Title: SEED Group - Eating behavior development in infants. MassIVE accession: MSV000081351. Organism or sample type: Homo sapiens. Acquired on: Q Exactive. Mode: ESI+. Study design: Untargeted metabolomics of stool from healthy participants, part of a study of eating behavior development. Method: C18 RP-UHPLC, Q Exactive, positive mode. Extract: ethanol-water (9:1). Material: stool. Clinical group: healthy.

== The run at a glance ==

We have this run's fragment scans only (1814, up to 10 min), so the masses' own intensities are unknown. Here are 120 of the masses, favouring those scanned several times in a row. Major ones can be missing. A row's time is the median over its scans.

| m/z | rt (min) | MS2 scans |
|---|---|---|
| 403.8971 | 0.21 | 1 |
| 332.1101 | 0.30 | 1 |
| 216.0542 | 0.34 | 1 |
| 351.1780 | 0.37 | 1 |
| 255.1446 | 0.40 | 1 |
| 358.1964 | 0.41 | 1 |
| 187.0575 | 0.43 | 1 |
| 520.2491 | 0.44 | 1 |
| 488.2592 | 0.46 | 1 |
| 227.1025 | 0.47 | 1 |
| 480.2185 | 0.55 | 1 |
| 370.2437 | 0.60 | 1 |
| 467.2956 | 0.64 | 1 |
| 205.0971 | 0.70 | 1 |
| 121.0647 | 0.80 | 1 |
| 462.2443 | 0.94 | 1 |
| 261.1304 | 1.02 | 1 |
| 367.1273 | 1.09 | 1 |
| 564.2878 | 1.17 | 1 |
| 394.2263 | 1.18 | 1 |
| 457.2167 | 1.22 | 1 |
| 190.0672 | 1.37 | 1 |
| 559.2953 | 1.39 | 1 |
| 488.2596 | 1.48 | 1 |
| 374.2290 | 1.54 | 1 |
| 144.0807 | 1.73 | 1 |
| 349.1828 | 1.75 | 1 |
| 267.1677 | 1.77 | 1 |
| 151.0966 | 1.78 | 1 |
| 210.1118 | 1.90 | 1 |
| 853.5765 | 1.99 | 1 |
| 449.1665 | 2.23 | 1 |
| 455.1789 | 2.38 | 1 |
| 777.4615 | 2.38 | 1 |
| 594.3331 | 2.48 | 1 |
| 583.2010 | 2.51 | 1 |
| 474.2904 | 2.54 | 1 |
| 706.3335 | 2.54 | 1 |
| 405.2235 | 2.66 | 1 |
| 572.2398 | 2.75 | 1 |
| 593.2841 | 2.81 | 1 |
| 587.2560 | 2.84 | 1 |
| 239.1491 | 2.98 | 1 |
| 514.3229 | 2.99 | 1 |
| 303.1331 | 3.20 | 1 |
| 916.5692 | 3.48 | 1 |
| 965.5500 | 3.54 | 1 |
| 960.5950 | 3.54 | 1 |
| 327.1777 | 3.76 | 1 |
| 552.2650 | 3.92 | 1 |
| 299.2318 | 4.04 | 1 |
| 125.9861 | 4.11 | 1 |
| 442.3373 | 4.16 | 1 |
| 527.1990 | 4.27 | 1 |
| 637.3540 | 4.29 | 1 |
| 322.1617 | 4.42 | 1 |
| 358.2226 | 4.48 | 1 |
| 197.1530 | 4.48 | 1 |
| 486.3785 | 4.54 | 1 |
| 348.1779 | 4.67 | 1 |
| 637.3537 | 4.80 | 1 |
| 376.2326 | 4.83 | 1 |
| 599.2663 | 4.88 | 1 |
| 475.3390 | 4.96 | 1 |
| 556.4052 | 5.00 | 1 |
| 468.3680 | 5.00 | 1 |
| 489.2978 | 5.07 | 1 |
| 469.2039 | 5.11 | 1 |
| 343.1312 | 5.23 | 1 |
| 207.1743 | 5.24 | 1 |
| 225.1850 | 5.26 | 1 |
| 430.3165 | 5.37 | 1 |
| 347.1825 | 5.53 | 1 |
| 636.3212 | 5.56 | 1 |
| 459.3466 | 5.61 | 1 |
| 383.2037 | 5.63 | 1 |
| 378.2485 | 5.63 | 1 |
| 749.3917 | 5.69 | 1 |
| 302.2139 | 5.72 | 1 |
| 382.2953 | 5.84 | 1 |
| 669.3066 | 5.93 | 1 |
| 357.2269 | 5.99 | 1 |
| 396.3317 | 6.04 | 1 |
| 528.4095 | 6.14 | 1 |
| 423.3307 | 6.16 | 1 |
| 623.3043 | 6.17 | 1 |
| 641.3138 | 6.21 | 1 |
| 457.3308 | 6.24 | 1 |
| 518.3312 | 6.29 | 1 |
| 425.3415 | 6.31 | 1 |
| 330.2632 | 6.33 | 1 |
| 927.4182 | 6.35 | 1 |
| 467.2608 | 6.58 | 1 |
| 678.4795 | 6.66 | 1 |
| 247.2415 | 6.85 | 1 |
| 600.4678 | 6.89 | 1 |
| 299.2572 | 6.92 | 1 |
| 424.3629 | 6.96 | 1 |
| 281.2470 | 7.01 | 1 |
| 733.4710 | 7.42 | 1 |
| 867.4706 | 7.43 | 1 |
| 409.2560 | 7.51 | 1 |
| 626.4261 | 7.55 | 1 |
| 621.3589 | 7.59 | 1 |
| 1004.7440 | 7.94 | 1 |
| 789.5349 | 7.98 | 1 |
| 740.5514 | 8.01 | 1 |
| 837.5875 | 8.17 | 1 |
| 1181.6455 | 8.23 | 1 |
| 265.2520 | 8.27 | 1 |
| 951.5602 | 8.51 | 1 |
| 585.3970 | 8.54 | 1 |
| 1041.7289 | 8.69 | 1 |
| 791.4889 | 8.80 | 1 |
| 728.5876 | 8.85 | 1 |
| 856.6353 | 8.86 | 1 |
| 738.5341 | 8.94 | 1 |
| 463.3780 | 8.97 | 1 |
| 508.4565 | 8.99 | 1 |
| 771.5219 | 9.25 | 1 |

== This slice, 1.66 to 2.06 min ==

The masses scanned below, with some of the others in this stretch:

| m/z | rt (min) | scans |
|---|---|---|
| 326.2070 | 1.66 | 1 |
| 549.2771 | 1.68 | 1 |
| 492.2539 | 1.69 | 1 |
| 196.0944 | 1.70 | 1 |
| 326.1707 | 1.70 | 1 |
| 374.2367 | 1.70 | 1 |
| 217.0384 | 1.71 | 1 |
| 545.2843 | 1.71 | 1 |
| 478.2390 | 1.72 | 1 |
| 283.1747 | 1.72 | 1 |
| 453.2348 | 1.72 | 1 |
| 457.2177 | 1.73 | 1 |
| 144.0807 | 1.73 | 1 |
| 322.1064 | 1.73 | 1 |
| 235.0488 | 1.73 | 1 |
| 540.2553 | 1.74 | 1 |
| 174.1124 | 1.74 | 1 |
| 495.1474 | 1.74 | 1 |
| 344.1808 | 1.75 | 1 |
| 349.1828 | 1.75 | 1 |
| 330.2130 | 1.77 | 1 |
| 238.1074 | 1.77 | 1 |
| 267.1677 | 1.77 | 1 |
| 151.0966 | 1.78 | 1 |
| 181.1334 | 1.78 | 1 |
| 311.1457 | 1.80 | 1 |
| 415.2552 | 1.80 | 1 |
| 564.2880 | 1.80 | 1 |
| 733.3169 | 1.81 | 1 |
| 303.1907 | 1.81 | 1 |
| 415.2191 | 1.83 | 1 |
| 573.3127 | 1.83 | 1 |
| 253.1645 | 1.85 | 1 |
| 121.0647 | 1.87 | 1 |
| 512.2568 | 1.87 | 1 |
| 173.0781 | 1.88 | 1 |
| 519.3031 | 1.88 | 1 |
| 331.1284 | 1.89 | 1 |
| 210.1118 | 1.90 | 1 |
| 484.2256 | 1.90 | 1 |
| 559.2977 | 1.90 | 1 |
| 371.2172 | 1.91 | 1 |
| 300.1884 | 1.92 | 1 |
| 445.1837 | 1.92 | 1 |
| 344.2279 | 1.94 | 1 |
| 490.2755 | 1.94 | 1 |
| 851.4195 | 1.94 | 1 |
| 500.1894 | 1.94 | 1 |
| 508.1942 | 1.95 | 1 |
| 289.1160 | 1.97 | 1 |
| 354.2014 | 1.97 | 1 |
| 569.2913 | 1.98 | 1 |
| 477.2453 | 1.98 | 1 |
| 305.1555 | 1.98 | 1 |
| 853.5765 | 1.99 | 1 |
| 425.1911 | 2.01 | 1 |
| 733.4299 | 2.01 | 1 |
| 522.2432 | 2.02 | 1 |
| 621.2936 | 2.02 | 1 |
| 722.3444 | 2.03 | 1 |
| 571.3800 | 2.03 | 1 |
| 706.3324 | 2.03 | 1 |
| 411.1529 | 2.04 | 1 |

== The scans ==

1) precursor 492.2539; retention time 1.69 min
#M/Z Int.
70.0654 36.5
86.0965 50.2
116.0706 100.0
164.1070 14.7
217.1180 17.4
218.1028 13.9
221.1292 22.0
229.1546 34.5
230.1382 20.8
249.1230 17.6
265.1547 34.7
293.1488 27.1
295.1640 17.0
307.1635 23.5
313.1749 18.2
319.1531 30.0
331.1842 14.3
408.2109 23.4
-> Fragments with one fitting formula: 164.1070 C10H14NO+, 116.0706 C5H10NO2+, 86.0965 C5H12N+, 70.0654 C4H8N+. Possible markers: 86.0965 (leucine or isoleucine immonium), 70.0654 (proline immonium).

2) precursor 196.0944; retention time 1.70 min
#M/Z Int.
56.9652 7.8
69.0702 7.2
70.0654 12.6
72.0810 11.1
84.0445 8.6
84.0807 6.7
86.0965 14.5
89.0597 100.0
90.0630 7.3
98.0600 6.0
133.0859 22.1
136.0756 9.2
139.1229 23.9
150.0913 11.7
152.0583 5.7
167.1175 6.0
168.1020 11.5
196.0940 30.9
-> Ion C8H15NNaO3+, likely [M+Na]+ of C8H15NO3; structure open. Class: Carboxylic acids and derivatives. Another ion of the same compound would help confirm this.
Peak formulas, by exact mass: 69.0702: C5H9+; 70.0654: C4H8N+; 72.0810: C4H10N+; 84.0445: C4H6NO+; 84.0807: C5H10N+; 86.0965: C5H12N+; 89.0597: C4H9O2+; 98.0600: C5H8NO+ loss of C3H7NaO2; 136.0756: C8H10NO+; 196.0940: precursor

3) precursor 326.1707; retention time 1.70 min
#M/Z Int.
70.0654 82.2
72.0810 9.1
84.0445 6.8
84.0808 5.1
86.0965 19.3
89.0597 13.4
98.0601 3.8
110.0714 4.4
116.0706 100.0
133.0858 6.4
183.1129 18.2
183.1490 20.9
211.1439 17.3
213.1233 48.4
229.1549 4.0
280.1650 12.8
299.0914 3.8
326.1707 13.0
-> Composition C15H24N3O5+; not identified further. Another ion of the same compound would help confirm this.
Peak formulas, by exact mass: 70.0654: C4H8N+; 72.0810: C4H10N+; 84.0445: C4H6NO+; 84.0808: C5H10N+; 86.0965: C5H12N+; 89.0597: C4H9O2+; 110.0714: C5H8N3+; 116.0706: C5H10NO2+; 183.1129: C9H15N2O2+; 183.1490: C10H19N2O+; 211.1439: C11H19N2O2+; 213.1233: C10H17N2O3+; 229.1549: C11H21N2O3+ loss of C4H3NO2; 280.1650: C14H22N3O3+ loss of CH2O2; 326.1707: precursor

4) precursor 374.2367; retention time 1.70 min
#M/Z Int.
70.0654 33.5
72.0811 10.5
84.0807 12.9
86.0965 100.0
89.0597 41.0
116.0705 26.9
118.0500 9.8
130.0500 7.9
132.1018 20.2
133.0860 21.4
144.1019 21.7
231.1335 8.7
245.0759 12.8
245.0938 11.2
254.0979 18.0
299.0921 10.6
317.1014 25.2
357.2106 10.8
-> Tentative composition C15H36NO9+. This scan alone may not settle the call.
Peak formulas, by exact mass: 89.0597: C4H9O2+; 357.2106: C15H33O9+ loss of NH3

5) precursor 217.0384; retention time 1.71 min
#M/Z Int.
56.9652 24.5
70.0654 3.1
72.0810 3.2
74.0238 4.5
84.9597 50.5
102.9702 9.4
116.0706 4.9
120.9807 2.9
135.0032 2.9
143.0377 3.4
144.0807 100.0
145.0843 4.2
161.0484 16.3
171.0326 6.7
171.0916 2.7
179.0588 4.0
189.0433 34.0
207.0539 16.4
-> Likely calcium adduct ion: CaC7H13O5+.

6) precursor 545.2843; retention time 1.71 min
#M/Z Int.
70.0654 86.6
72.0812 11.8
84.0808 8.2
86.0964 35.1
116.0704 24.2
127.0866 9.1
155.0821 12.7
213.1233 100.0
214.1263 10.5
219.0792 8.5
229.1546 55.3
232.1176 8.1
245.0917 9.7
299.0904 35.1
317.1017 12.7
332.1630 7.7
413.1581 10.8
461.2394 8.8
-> Tentative formulas, best first: C29H41N2O8+, score 0.28. Fragments with one fitting formula: 127.0866 C6H11N2O+, 116.0704 C5H10NO2+, 86.0964 C5H12N+, 84.0808 C5H10N+, 72.0812 C4H10N+, 70.0654 C4H8N+. Possible markers: 86.0964 (leucine or isoleucine immonium), 70.0654 (proline immonium).

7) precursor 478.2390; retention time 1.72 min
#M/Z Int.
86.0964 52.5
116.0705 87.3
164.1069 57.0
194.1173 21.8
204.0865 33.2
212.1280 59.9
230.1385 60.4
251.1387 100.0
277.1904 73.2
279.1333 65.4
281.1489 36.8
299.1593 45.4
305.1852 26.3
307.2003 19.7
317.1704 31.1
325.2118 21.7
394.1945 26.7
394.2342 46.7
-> Ion C20H36N3O10+, likely [M+H]+ of C20H35N3O10; structure open.
Peak formulas, by exact mass: 86.0964: C5H12N+; 116.0705: C5H10NO2+; 164.1069: C10H14NO+; 194.1173: C11H16NO2+; 204.0865: C8H14NO5+; 212.1280: C11H18NO3+; 230.1385: C11H20NO4+; 251.1387: C13H19N2O3+; 277.1904: C16H25N2O2+; 281.1489: C14H21N2O4+; 299.1593: C14H23N2O5+; 305.1852: C17H25N2O3+; 307.2003: C17H27N2O3+; 317.1704: C14H25N2O6+; 325.2118: C17H29N2O4+
Ranked candidates for C20H35N3O10 [M+H]+: CC(C)CC(NC(=O)C(CO)NCC(=O)C(O)C(O)C(O)CO)C(=O)N1CCCC1C(=O)O (in silico) (7%); CCC(C)C(NC(=O)C(CO)NCC(=O)C(O)C(O)C(O)CO)C(=O)N1CCCC1C(=O)O (in silico) (3%); none of these (90%)

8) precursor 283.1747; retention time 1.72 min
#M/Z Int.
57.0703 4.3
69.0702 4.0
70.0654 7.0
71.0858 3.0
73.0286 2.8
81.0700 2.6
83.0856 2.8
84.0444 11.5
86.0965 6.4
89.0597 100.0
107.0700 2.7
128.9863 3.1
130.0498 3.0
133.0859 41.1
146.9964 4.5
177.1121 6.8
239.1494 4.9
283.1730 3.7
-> Tentatively Hexaethylene glycol, OCCOCCOCCOCCOCCOCCO (C12H26O7, [M+H]+).
Peak formulas, by exact mass: 57.0703: C4H9+; 89.0597: C4H9O2+; 177.1121: C8H17O4+; 239.1494: C10H23O6+ loss of C2H4O; 283.1730: precursor
Ranked candidates for C12H26O7 [M+H]+: Hexaethylene glycol, OCCOCCOCCOCCOCCOCCO (64%); none of these (36%)

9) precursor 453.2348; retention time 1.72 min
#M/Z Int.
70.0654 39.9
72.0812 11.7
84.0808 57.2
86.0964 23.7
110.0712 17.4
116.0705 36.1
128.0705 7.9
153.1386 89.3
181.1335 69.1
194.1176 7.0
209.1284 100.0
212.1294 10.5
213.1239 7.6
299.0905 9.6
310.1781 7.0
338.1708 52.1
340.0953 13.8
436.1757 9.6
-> Ion C21H33N4O7+, likely [M+H]+ of C21H32N4O7; structure open. Class: Polypeptides.
Peak formulas, by exact mass: 70.0654: C4H8N+; 72.0812: C4H10N+; 84.0808: C5H10N+; 86.0964: C5H12N+; 110.0712: C5H8N3+; 116.0705: C5H10NO2+; 128.0705: C6H10NO2+; 153.1386: C9H17N2+; 181.1335: C10H17N2O+; 194.1176: C11H16NO2+; 209.1284: C11H17N2O2+; 213.1239: C10H17N2O3+; 338.1708: C16H24N3O5+

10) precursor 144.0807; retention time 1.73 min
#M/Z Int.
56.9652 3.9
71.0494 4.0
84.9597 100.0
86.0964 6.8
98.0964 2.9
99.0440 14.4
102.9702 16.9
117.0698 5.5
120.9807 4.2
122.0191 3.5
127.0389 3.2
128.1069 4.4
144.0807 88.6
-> Tentative composition C10H10N+. Much of the strong signal is not assigned to this ion.

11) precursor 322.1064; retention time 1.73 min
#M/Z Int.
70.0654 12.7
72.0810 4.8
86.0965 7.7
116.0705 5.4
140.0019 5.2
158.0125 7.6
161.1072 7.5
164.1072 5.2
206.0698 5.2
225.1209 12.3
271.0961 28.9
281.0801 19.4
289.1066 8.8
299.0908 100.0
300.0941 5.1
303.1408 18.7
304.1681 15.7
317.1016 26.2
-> Likely metal adduct ion.

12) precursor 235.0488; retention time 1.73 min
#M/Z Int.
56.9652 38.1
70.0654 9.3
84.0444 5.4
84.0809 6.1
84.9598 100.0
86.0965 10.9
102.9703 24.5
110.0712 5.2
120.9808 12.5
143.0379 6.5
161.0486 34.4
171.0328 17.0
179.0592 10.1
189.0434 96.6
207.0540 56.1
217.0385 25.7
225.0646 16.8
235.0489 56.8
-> Likely calcium adduct ion: CaC7H15O6+.

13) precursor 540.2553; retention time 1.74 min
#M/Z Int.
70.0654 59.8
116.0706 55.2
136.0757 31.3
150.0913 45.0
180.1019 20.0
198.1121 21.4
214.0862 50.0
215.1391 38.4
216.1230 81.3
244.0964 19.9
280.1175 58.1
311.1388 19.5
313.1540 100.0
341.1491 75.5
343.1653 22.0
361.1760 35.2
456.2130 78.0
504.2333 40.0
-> Ion C25H38N3O10+, likely [M+H]+ of C25H37N3O10; structure open. Class: Carboxylic acids and derivatives.
Peak formulas, by exact mass: 70.0654: C4H8N+; 116.0706: C5H10NO2+; 136.0757: C8H10NO+; 150.0913: C9H12NO+; 180.1019: C10H14NO2+; 198.1121: C10H16NO3+; 214.0862: C13H12NO2+; 215.1391: C10H19N2O3+; 216.1230: C10H18NO4+; 244.0964: C14H14NO3+; 280.1175: C14H18NO5+; 313.1540: C18H21N2O3+; 343.1653: C19H23N2O4+; 361.1760: C19H25N2O5+; 456.2130: C24H30N3O6+; 504.2333: C25H34N3O8+ loss of 2 H2O
Ranked candidates for C25H37N3O10 [M+H]+: CC(C)C(NCC(=O)C(O)C(O)C(O)CO)C(=O)NC(Cc1ccc(O)cc1)C(=O)N1CCCC1C(=O)O (in silico) (11%); CC(C)C(NC(=O)C(Cc1ccc(O)cc1)NCC(=O)C(O)C(O)C(O)CO)C(=O)N1CCCC1C(=O)O (in silico) (6%); none of these (83%)

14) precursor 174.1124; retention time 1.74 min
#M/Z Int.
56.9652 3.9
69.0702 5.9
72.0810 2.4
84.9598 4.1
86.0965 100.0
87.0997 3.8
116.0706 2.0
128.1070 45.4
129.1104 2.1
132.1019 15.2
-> Elutes with scan 2, and the two masses fit one molecule, C8H15NO3, as [M+Na]+ there and [M+H]+ here. [M+H]+ of C8H15NO3; a weak lead is N-acetyl-l-leucine, CC(=O)NC(CC(C)C)C(=O)O or something close to it. Class: Carboxylic acids and derivatives.
Peak formulas, by exact mass: 69.0702: C5H9+; 86.0965: C5H12N+ loss of C3H4O3; 128.1070: C7H14NO+ loss of CH2O2; 132.1019: C6H14NO2+ loss of C2H2O

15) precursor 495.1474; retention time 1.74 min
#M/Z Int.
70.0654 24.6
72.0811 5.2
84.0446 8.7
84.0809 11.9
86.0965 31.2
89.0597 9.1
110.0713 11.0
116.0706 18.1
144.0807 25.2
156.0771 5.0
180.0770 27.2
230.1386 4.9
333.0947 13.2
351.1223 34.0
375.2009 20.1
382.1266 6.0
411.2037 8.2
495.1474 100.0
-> Losses from the precursor: C6H10O5 to 333.0947. Fragments with one fitting formula: 144.0807 C10H10N+, 116.0706 C5H10NO2+, 89.0597 C4H9O2+, 86.0965 C5H12N+, 84.0809 C5H10N+, 84.0446 C4H6NO+, 72.0811 C4H10N+, 70.0654 C4H8N+. Possible markers: 89.0597 (polyethylene glycol unit), 86.0965 (leucine or isoleucine immonium), 84.0809 (lysine or pipecolate immonium).

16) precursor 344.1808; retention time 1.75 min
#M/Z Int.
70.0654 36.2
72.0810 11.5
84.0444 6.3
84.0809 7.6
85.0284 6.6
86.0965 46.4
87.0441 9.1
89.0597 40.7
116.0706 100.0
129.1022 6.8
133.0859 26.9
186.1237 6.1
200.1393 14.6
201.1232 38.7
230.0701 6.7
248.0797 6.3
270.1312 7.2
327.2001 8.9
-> Ion C15H26N3O6+, likely [M+H]+ of C15H25N3O6; structure open.
Peak formulas, by exact mass: 70.0654: C4H8N+; 72.0810: C4H10N+; 84.0444: C4H6NO+; 84.0809: C5H10N+; 85.0284: C4H5O2+; 86.0965: C5H12N+; 87.0441: C4H7O2+; 89.0597: C4H9O2+; 116.0706: C5H10NO2+; 129.1022: C6H13N2O+; 186.1237: C8H16N3O2+; 200.1393: C9H18N3O2+; 201.1232: C9H17N2O3+
Ranked candidates for C15H25N3O6 [M+H]+: Asp-Leu-Pro, CC(C)CC(NC(=O)C(N)CC(=O)O)C(=O)N1CCCC1C(=O)O (6%); Asp-Ile-Pro, CCC(C)C(NC(=O)C(N)CC(=O)O)C(=O)N1CCCC1C(=O)O (5%); none of these (89%)

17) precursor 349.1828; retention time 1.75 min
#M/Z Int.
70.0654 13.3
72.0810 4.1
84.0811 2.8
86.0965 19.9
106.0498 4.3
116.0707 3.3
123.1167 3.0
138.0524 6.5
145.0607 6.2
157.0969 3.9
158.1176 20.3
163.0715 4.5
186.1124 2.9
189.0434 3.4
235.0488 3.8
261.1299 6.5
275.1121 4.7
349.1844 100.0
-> Tentative formulas, best first: C12H25N6O6+, score 0.16. Fragments with one fitting formula: 158.1176 C8H16NO2+, 145.0607 C5H9N2O3+, 123.1167 C9H15+, 116.0707 C5H10NO2+, 106.0498 C3H8NO3+, 86.0965 C5H12N+, 84.0811 C5H10N+, 72.0810 C4H10N+, 70.0654 C4H8N+. Possible markers: 86.0965 (leucine or isoleucine immonium), 70.0654 (proline immonium).

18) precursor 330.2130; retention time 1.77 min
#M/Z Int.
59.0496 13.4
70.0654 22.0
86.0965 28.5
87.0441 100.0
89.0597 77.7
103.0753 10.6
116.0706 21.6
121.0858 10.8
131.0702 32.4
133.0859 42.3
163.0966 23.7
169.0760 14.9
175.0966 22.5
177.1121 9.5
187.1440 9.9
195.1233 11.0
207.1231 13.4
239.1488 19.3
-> Tentative composition C13H32NO8+. Another ion of the same compound would help confirm this.
Peak formulas, by exact mass: 59.0496: C3H7O+; 70.0654: C4H8N+; 86.0965: C5H12N+; 87.0441: C4H7O2+; 89.0597: C4H9O2+; 103.0753: C5H11O2+; 116.0706: C5H10NO2+; 121.0858: C5H13O3+; 131.0702: C6H11O3+; 163.0966: C7H15O4+; 175.0966: C8H15O4+; 177.1121: C8H17O4+; 195.1233: C8H19O5+; 239.1488: C10H23O6+ loss of C3H9NO2

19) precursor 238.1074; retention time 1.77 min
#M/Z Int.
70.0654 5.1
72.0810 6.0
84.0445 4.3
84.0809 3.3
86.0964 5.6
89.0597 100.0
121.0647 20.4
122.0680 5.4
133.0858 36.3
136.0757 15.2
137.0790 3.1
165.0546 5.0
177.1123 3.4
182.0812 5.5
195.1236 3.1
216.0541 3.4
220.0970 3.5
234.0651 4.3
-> [M+H]+ of C12H15NO4, probably 4-[2-(4-hydroxyphenyl)ethylamino]-4-oxobutanoic acid, O=C(O)CCC(=O)NCCc1ccc(O)cc1. Class: Phenols. This scan alone may not settle the call.
Peak formulas, by exact mass: 70.0654: C4H8N+; 72.0810: C4H10N+; 84.0445: C4H6NO+; 86.0964: C5H12N+; 89.0597: C4H9O2+; 121.0647: C8H9O+ from *CCc1ccc(O)cc1; 136.0757: C8H10NO+ from *NCCc1ccc(O)cc1; 165.0546: C9H9O3+ loss of C3H7NO; 182.0812: C9H12NO3+ loss of C3H4O
Ranked candidates for C12H15NO4 [M+H]+: 4-[2-(4-hydroxyphenyl)ethylamino]-4-oxobutanoic acid, O=C(O)CCC(=O)NCCc1ccc(O)cc1 (71%); none of these (29%)

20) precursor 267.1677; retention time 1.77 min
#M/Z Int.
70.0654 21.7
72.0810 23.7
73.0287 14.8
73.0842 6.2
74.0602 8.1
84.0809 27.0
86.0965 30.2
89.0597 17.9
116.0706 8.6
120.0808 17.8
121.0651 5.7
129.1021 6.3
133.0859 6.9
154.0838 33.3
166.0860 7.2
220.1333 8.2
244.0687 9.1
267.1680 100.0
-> Ion C12H24N2NaO3+, likely [M+Na]+ of C12H24N2O3; structure open. Class: Carboxylic acids and derivatives.
Peak formulas, by exact mass: 70.0654: C4H8N+; 72.0810: C4H10N+; 73.0287: C3H5O2+; 74.0602: C3H8NO+; 84.0809: C5H10N+; 86.0965: C5H12N+; 116.0706: C5H10NO2+; 120.0808: C8H10N+; 121.0651: C8H9O+; 129.1021: C6H13N2O+; 154.0838: C6H13NNaO2+; 166.0860: C9H12NO2+; 267.1680: precursor
Ranked candidates for C12H24N2O3 [M+Na]+: Isoleucylisoleucine, CCC(C)C(N)C(=O)NC(C(=O)O)C(C)CC (6%); H-Ile-Leu-OH, CCC(C)C(N)C(=O)NC(CC(C)C)C(=O)O (4%); Leucylleucine, CC(C)CC(N)C(=O)NC(CC(C)C)C(=O)O (4%); none of these (86%)

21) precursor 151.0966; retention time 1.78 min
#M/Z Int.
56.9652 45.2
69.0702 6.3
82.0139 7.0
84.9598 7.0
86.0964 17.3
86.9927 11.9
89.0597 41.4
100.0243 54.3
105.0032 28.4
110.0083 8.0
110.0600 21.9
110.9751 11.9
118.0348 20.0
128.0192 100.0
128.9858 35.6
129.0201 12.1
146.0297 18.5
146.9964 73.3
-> Fragments with one fitting formula: 89.0597 C4H9O2+, 86.0964 C5H12N+. Possible markers: 89.0597 (polyethylene glycol unit), 86.0964 (leucine or isoleucine immonium).

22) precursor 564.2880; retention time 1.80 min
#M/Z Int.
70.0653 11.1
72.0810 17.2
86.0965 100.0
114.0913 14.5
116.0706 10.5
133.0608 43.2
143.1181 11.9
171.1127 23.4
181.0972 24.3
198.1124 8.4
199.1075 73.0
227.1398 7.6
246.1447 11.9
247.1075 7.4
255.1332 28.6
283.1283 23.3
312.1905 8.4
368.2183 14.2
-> Ion C23H42N5O11+, likely [M+H]+ of C23H41N5O11; structure open. Class: Carboxylic acids and derivatives.
Peak formulas, by exact mass: 70.0653: C4H8N+; 72.0810: C4H10N+; 86.0965: C5H12N+; 114.0913: C6H12NO+; 116.0706: C5H10NO2+; 133.0608: C4H9N2O3+; 143.1181: C7H15N2O+; 171.1127: C8H15N2O2+; 181.0972: C9H13N2O2+; 198.1124: C10H16NO3+; 199.1075: C9H15N2O3+; 227.1398: C11H19N2O3+; 246.1447: C10H20N3O4+; 247.1075: C13H15N2O3+; 255.1332: C12H19N2O4+; 283.1283: C13H19N2O5+; 312.1905: C15H26N3O4+; 368.2183: C18H30N3O5+

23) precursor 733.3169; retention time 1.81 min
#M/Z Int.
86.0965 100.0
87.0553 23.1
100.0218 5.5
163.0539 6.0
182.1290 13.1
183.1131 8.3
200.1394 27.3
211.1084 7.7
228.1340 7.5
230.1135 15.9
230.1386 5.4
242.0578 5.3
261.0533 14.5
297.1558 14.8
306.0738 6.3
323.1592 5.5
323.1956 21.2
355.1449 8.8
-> Fragments with one fitting formula: 87.0553 C3H7N2O+, 86.0965 C5H12N+. Possible markers: 86.0965 (leucine or isoleucine immonium).

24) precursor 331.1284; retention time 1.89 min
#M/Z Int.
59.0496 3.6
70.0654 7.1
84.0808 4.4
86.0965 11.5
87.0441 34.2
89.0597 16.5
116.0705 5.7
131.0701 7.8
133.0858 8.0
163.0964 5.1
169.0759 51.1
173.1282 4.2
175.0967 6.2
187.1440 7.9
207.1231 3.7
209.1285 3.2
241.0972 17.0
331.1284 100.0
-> Tentative composition C17H19N2O5+.
Peak formulas, by exact mass: 59.0496: C3H7O+; 70.0654: C4H8N+; 84.0808: C5H10N+; 86.0965: C5H12N+; 87.0441: C4H7O2+; 116.0705: C5H10NO2+; 131.0701: C6H11O3+; 169.0759: C11H9N2+; 241.0972: C14H13N2O2+ loss of C3H6O3; 331.1284: precursor

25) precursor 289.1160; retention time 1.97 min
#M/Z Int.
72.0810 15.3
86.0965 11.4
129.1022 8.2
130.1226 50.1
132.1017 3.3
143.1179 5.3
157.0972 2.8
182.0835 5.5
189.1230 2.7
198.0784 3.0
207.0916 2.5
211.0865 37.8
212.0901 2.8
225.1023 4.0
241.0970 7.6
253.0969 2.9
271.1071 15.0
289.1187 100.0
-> Tentative formulas, best first: C13H18N2NaO4+, score 0.10. Fragments with one fitting formula: 157.0972 C7H13N2O2+, 143.1179 C7H15N2O+, 130.1226 C7H16NO+, 129.1022 C6H13N2O+, 86.0965 C5H12N+, 72.0810 C4H10N+. Possible markers: 86.0965 (leucine or isoleucine immonium).

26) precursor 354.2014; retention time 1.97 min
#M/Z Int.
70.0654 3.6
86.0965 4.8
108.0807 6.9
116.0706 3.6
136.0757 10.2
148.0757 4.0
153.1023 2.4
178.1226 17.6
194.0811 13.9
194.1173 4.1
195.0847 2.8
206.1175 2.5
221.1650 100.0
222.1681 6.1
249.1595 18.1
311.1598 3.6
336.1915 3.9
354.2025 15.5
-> Tentative composition C17H28N3O5+.
Peak formulas, by exact mass: 86.0965: C5H12N+; 108.0807: C7H10N+; 136.0757: C8H10NO+; 148.0757: C9H10NO+; 178.1226: C11H16NO+; 194.0811: C10H12NO3+; 194.1173: C11H16NO2+; 221.1650: C13H21N2O+; 249.1595: C14H21N2O2+; 354.2025: precursor

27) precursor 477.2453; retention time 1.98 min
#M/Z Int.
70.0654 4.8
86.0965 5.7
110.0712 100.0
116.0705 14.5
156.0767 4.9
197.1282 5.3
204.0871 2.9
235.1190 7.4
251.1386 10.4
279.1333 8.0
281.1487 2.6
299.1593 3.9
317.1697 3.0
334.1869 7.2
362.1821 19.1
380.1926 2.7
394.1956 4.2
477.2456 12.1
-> Ion C22H33N6O6+, likely [M+H]+ of C22H32N6O6; structure open. Class: Polypeptides.
Peak formulas, by exact mass: 70.0654: C4H8N+; 86.0965: C5H12N+; 110.0712: C5H8N3+; 116.0705: C5H10NO2+; 156.0767: C6H10N3O2+; 197.1282: C10H17N2O2+; 235.1190: C11H15N4O2+; 251.1386: C13H19N2O3+; 279.1333: C14H19N2O4+; 334.1869: C16H24N5O3+; 362.1821: C17H24N5O4+; 477.2456: precursor
Ranked candidates for C22H32N6O6 [M+H]+: CC(C)CC(NC(=O)C1CCC(=O)N1)C(=O)NC(Cc1cnc[nH]1)C(=O)N1CCCC1C(=O)O (in silico) (9%); CCC(C)C(NC(=O)C1CCC(=O)N1)C(=O)NC(Cc1cnc[nH]1)C(=O)N1CCCC1C(=O)O (in silico) (7%); none of these (84%)

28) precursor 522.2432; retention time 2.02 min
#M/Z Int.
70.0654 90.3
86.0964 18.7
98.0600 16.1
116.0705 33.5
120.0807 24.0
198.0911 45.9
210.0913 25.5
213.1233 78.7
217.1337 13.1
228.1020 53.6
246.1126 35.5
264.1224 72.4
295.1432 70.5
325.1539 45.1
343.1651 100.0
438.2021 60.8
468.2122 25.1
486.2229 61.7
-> Ion C25H36N3O9+, likely [M+H]+ of C25H35N3O9; structure open. Class: Carboxylic acids and derivatives.
Peak formulas, by exact mass: 70.0654: C4H8N+; 86.0964: C5H12N+; 98.0600: C5H8NO+; 116.0705: C5H10NO2+; 120.0807: C8H10N+; 198.0911: C13H12NO+; 210.0913: C14H12NO+; 213.1233: C10H17N2O3+; 217.1337: C13H17N2O+; 228.1020: C14H14NO2+; 246.1126: C14H16NO3+; 264.1224: C14H18NO4+; 295.1432: C18H19N2O2+; 325.1539: C19H21N2O3+; 343.1651: C19H23N2O4+; 438.2021: C24H28N3O5+; 468.2122: C25H30N3O6+ loss of 3 H2O; 486.2229: C25H32N3O7+ loss of 2 H2O
Ranked candidates for C25H35N3O9 [M+H]+: O=C(CNC(Cc1ccccc1)C(=O)N1CCCC1C(=O)N1CCCC1C(=O)O)C(O)C(O)C(O)CO (in silico) (14%); O=C(O)C1CCCN1C(=O)C1CCCN1C(=O)C(Cc1ccccc1)NCC1(O)OC(CO)C(O)C1O (in silico) (4%); none of these (82%)

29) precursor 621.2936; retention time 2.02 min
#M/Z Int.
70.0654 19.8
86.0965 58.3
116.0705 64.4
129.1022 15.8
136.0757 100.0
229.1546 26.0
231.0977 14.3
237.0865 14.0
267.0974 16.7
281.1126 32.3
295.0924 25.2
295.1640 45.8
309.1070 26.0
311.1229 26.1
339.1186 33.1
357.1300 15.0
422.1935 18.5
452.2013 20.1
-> Tentative formulas, best first: C36H40F3N2O4+, score 0.38. Fragments with one fitting formula: 136.0757 C8H10NO+, 129.1022 C6H13N2O+, 116.0705 C5H10NO2+, 86.0965 C5H12N+, 70.0654 C4H8N+. Possible markers: 136.0757 (tyrosine immonium), 86.0965 (leucine or isoleucine immonium), 70.0654 (proline immonium).

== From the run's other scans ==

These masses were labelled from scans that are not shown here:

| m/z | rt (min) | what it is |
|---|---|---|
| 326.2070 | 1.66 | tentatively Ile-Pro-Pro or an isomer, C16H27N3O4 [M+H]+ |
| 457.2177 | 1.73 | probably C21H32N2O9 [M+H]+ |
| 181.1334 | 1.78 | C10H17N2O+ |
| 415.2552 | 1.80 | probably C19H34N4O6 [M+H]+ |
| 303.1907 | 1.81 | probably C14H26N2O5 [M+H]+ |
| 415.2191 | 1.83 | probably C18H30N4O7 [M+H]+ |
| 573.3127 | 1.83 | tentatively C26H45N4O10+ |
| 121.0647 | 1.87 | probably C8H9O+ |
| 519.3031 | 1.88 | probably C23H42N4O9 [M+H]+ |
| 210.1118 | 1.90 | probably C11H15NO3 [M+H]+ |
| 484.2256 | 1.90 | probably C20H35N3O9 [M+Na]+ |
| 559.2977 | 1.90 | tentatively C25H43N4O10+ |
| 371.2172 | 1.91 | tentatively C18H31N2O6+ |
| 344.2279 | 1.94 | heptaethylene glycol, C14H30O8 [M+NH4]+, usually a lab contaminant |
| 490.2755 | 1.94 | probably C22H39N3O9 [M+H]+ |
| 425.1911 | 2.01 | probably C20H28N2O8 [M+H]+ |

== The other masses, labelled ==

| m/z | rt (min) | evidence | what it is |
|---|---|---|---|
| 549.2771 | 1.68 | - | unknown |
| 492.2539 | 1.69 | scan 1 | unknown |
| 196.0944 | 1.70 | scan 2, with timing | probably [M+Na]+ of the molecule that gives 174.1124 (tentatively N-acetyl-l-leucine or an isomer) |
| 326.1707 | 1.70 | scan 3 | probably C15H24N3O5+ |
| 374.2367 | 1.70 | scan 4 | tentatively C15H36NO9+ |
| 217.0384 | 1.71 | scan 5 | probably a calcium adduct ion |
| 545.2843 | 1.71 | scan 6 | unknown |
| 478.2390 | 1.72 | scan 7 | probably C20H35N3O10 [M+H]+ |
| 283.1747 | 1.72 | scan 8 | tentatively Hexaethylene glycol, C12H26O7 [M+H]+, usually a lab contaminant |
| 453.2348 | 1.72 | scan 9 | probably C21H32N4O7 [M+H]+ |
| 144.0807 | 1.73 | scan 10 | tentatively C10H10N+ (the spectrum may be mixed) |
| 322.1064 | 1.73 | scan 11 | probably a metal adduct ion |
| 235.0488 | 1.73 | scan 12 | probably a calcium adduct ion |
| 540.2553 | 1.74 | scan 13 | probably C25H37N3O10 [M+H]+ |
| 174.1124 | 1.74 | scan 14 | tentatively N-acetyl-l-leucine or an isomer, C8H15NO3 [M+H]+ |
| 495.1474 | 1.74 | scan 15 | unknown |
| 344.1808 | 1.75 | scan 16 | probably C15H25N3O6 [M+H]+ |
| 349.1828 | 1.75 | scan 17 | unknown |
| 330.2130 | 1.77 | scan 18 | tentatively C13H32NO8+ |
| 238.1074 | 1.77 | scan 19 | likely 4-[2-(4-hydroxyphenyl)ethylamino]-4-oxobutanoic acid, C12H15NO4 [M+H]+ |
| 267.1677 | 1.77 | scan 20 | probably C12H24N2O3 [M+Na]+ |
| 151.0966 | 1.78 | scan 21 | unknown |
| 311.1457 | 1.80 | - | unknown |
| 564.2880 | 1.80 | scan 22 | probably C23H41N5O11 [M+H]+ |
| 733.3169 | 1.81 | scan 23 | unknown |
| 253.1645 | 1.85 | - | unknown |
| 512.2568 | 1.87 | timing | probably [M+Na]+ of the molecule that gives 490.2755 (C22H39N3O9) |
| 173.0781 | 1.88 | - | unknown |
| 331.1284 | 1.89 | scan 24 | tentatively C17H19N2O5+ |
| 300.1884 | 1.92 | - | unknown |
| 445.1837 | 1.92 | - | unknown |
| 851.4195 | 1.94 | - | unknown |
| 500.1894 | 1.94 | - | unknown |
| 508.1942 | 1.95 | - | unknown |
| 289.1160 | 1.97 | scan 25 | unknown |
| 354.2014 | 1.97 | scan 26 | tentatively C17H28N3O5+ |
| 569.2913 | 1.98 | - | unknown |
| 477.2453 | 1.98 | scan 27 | probably C22H32N6O6 [M+H]+ |
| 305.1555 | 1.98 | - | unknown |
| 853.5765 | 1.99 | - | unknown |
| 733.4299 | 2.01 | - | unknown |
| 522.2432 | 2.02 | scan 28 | probably C25H35N3O9 [M+H]+ |
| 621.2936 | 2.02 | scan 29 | unknown |
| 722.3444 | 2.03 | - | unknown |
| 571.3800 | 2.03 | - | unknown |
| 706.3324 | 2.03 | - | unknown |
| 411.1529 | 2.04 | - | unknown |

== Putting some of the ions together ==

- At 1.74 min, 2 masses probably come from one molecule, tentatively N-acetyl-l-leucine or an isomer (C8H15NO3): 174.1124 [M+H]+ and 196.0944 [M+Na]+.
- At 1.94 min, 2 masses probably come from one molecule, C22H39N3O9: 490.2755 [M+H]+ and 512.2568 [M+Na]+.